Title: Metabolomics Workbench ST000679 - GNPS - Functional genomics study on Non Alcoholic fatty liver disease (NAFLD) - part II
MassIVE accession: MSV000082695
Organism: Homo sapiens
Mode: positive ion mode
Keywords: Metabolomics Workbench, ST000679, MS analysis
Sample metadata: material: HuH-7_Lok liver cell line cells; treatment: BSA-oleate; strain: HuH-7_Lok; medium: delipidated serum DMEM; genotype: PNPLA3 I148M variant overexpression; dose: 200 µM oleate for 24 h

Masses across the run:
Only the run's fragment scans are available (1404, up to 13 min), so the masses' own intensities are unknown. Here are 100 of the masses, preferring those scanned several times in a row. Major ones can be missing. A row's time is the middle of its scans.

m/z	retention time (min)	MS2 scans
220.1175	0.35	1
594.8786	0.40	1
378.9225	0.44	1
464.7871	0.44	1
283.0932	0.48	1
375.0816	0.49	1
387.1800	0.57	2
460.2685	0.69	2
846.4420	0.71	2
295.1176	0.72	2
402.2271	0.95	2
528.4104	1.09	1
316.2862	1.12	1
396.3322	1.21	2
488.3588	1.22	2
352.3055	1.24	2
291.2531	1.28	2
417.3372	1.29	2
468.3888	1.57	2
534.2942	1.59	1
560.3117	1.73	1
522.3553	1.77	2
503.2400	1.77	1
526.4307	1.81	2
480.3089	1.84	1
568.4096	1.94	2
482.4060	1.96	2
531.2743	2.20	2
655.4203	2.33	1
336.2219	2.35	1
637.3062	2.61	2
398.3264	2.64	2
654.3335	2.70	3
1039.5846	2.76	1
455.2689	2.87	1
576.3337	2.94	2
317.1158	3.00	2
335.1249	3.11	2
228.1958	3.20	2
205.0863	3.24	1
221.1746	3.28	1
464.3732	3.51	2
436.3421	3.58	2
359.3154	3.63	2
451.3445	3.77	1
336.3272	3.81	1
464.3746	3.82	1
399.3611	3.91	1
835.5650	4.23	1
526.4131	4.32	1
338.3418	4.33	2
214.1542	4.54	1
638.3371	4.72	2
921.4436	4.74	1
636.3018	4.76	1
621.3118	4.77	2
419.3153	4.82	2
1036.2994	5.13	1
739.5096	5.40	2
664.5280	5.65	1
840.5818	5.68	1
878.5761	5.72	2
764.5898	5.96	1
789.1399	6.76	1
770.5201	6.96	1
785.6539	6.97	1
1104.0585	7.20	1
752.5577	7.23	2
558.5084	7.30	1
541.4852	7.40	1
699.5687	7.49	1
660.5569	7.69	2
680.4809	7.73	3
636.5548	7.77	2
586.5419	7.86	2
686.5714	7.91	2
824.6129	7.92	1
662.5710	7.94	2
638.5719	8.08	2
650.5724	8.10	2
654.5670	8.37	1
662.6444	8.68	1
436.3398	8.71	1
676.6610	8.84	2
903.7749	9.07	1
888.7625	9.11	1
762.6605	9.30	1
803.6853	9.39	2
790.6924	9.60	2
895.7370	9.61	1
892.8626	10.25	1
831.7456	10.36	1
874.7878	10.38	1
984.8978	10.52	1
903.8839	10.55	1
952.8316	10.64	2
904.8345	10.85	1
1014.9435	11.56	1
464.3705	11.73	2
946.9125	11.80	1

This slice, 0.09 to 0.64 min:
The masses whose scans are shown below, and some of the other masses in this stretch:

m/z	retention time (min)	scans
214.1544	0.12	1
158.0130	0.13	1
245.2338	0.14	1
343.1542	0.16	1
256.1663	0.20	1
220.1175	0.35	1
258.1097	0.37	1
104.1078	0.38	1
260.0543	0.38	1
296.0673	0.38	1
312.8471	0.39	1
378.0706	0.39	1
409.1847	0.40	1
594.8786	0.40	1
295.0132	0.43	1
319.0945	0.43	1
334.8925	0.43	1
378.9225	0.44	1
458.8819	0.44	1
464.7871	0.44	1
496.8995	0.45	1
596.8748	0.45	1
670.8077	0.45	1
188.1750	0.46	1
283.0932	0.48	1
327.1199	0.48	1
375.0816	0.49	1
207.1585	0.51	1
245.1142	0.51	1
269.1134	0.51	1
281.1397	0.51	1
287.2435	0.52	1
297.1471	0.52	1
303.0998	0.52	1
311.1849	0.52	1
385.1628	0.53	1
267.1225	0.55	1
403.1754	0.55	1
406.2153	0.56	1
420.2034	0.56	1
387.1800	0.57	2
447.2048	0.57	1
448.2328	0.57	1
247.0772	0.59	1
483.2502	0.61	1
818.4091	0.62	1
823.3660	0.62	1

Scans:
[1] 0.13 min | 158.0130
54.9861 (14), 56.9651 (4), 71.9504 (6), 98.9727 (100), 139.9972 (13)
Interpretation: Likely inorganic or metal-containing ion. Confidence 0.80.

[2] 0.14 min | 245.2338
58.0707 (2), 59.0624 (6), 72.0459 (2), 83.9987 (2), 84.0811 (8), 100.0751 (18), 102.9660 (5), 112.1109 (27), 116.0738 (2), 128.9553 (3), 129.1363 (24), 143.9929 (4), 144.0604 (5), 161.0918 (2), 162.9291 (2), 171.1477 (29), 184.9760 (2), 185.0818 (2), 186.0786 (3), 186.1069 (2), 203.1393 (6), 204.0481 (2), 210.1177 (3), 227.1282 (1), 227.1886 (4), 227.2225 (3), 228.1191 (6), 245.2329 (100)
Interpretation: Low-mass fragments fit 112.1109 C7H14N+, 84.0811 C5H10N+. Commonly read as 84.0811 (lysine or pipecolate immonium), though other structures fit.

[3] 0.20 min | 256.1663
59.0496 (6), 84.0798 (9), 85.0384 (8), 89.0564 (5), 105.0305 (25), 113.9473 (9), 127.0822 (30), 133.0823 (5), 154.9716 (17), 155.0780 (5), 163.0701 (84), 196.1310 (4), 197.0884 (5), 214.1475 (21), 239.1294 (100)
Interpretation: Low-mass fragments fit 84.0798 C5H10N+, 59.0496 C3H7O+.

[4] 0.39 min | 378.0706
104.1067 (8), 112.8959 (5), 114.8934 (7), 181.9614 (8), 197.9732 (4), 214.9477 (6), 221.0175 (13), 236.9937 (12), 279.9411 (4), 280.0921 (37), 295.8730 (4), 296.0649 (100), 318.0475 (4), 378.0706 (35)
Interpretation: Losses from the precursor: H3PO4 to 280.0921. Low-mass fragments fit 104.1067 C5H14NO+. Candidate ion formulas, none certain: C12H17N3O9P+ 0.11.

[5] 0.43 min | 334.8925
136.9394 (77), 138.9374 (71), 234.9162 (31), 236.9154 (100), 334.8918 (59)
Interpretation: Likely inorganic or metal-containing ion. Confidence 0.80.

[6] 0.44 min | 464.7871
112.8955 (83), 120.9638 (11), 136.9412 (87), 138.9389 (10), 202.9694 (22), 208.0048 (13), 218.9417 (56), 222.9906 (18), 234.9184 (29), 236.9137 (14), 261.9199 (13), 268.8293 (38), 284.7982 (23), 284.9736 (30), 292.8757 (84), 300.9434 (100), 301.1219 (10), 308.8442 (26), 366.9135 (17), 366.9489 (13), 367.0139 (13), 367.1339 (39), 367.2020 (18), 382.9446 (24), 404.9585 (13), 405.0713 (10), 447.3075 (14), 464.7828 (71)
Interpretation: Likely inorganic or metal-containing ion. Confidence 0.80.

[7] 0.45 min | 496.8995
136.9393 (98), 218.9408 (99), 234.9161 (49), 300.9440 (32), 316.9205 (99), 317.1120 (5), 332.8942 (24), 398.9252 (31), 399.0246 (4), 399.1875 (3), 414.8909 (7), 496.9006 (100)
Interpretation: Likely inorganic or metal-containing ion. Confidence 0.80.

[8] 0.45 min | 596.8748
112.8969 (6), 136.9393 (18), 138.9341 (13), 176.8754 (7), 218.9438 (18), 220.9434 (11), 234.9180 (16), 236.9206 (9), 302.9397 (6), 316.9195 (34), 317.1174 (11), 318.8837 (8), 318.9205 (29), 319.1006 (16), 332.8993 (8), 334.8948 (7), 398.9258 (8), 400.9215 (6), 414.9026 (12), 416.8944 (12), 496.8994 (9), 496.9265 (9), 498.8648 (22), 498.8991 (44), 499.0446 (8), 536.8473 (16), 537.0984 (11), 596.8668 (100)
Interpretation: Likely inorganic or metal-containing ion. Confidence 0.80.

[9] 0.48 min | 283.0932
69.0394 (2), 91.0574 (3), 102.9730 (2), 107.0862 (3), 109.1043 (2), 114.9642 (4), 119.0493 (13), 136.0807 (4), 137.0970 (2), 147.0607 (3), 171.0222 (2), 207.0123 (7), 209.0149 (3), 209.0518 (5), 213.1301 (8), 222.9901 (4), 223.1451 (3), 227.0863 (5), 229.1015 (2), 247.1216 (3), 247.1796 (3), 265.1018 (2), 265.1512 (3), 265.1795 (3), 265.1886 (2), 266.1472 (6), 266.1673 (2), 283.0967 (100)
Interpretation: Low-mass fragments fit 137.0970 C9H13O+, 107.0862 C8H11+.

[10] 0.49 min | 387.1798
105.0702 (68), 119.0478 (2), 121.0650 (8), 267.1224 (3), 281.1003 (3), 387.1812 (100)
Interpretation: Likely formula C22H26O6 ([M+H]+, ion C22H27O6+). Confidence 0.90.
Possible structures for C22H26O6 [M+H]+ (probability):
0.51 Cc1ccc(C2OC3COC(c4ccc(C)cc4)OC3C(C(O)CO)O2)cc1
0.05 Cc1ccc(C2OCC(C3OC(c4ccc(C)cc4)OC3C(O)CO)O2)cc1
0.04 Cc1ccc(C2OCC(C(O)C(O)C3COC(c4ccc(C)cc4)O3)O2)cc1
0.40 none of these
Annotated peaks:
105.0702 = C8H9+
121.0650 = C8H9O+
267.1224 = C14H19O5+
387.1812 = C22H27O6+ precursor

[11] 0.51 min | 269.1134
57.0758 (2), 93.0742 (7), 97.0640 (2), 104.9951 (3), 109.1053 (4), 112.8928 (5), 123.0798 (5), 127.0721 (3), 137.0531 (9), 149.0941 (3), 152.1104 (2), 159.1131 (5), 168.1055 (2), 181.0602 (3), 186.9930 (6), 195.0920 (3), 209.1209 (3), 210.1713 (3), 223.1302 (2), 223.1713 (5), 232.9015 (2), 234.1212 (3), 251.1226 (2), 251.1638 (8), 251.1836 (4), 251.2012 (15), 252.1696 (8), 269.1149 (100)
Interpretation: Unknown.

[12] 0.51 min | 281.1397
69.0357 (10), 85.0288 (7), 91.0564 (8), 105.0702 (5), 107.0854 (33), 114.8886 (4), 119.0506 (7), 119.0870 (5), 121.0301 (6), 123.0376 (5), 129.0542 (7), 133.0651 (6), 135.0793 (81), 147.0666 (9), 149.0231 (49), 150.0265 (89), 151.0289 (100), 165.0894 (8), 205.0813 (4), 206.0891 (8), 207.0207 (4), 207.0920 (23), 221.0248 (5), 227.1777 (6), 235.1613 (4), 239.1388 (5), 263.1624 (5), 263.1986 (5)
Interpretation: Low-mass fragments fit 107.0854 C8H11+, 85.0288 C4H5O2+.

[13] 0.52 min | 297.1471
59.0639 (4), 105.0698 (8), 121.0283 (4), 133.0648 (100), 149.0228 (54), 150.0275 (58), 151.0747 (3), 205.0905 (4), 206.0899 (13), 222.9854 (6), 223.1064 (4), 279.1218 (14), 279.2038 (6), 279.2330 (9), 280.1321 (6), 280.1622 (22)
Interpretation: Best ion formula, uncertain: C14H21N2O5+. The call may need more than this one scan. Confidence 0.61.
Annotated peaks:
105.0698 = C8H9+
121.0283 = C7H5O2+
133.0648 = C9H9O+
149.0228 = C8H5O3+
223.1064 = C11H15N2O3+ (loss of C3H6O2)

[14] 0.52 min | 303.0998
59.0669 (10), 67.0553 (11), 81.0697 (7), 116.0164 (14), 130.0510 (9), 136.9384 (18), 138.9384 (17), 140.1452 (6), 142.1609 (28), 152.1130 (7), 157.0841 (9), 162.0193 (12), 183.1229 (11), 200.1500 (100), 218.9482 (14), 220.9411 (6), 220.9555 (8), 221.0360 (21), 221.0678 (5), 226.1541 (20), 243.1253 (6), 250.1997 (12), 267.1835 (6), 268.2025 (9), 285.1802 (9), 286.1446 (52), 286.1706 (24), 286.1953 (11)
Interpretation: Low-mass fragments fit 81.0697 C6H9+, 67.0553 C5H7+.

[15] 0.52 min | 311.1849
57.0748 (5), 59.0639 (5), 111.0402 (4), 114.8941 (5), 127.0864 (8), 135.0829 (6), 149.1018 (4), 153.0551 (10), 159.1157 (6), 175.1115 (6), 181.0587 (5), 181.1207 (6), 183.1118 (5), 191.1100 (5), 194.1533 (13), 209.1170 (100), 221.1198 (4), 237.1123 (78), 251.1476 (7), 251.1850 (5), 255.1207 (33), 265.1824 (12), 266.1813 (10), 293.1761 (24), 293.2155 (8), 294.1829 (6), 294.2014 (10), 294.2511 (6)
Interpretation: Losses from the precursor: C4H8 to 255.1207. Low-mass fragments fit 153.0551 C8H9O3+.

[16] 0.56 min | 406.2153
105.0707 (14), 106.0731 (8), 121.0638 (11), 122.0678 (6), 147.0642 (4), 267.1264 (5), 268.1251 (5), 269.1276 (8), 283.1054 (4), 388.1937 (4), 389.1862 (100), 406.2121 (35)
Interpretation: Low-mass fragments fit 105.0707 C8H9+. Candidate ion formulas, none certain: C24H28N3O3+ 0.20.

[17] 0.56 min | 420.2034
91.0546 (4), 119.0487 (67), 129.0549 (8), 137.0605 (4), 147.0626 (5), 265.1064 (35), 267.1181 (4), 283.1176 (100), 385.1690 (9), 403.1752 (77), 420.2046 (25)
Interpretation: Losses from the precursor: NH3 to 403.1752.

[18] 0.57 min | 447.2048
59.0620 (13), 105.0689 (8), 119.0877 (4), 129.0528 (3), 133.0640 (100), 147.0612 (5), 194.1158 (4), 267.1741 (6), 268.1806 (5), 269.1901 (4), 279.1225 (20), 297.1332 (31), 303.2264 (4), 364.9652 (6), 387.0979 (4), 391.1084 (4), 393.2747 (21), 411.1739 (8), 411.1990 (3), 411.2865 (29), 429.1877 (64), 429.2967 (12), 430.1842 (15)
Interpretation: Likely formula C24H30O8 ([M+H]+, ion C24H31O8+). Confidence 0.87.
Annotated peaks:
105.0689 = C8H9+
133.0640 = C9H9O+
267.1741 = C19H23O+
279.1225 = C15H19O5+
297.1332 = C15H21O6+
429.1877 = C24H29O7+ (loss of H2O)

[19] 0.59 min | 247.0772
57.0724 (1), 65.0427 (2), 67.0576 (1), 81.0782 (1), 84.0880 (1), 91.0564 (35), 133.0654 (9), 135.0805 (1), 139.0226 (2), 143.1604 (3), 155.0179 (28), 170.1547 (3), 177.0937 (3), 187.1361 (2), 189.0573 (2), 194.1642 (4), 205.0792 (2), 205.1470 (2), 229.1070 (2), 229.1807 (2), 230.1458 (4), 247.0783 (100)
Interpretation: Best ion formula, uncertain: C14H15O2S+.

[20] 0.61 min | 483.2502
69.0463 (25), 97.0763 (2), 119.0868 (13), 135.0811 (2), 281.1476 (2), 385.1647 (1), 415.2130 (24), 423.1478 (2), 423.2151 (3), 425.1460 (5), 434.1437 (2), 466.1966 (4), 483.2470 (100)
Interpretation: Low-mass fragments fit 135.0811 C9H11O+, 97.0763 C5H9N2+.

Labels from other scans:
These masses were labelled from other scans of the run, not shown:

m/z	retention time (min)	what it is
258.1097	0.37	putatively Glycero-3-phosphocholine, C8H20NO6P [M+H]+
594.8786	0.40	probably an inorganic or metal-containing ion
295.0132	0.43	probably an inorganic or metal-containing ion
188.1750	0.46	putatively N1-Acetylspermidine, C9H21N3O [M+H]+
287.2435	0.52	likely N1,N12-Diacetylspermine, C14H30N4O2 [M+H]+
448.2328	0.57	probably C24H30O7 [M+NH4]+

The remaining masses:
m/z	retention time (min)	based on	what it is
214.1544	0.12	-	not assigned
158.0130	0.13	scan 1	probably an inorganic or metal-containing ion
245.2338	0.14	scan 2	not assigned
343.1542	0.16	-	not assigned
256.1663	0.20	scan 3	not assigned
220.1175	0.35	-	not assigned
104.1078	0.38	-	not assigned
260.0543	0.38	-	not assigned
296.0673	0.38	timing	probably [M+K]+ of the molecule that gives 258.1097 (putatively Glycero-3-phosphocholine)
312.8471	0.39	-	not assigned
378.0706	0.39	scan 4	not assigned
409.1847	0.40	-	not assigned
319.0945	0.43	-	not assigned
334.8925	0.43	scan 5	probably an inorganic or metal-containing ion
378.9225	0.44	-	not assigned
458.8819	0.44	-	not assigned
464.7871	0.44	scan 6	probably an inorganic or metal-containing ion
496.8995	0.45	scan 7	probably an inorganic or metal-containing ion
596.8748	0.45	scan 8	probably an inorganic or metal-containing ion
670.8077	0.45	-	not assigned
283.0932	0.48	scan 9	not assigned
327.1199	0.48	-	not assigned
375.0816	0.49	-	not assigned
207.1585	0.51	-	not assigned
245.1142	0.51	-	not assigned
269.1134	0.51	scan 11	not assigned
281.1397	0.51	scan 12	not assigned
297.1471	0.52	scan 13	tentatively C14H21N2O5+
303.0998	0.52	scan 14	not assigned
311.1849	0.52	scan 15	not assigned
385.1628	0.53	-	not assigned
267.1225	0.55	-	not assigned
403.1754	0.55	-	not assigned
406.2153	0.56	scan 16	not assigned
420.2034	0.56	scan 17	not assigned
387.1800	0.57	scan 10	probably C22H26O6 [M+H]+
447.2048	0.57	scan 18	probably C24H30O8 [M+H]+
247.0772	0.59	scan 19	tentatively C14H15O2S+
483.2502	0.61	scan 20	not assigned
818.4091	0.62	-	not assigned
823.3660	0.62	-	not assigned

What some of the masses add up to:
- At 0.37 min, 2 masses probably come from one molecule, putatively Glycero-3-phosphocholine (C8H20NO6P): 258.1097 [M+H]+ and 296.0673 [M+K]+.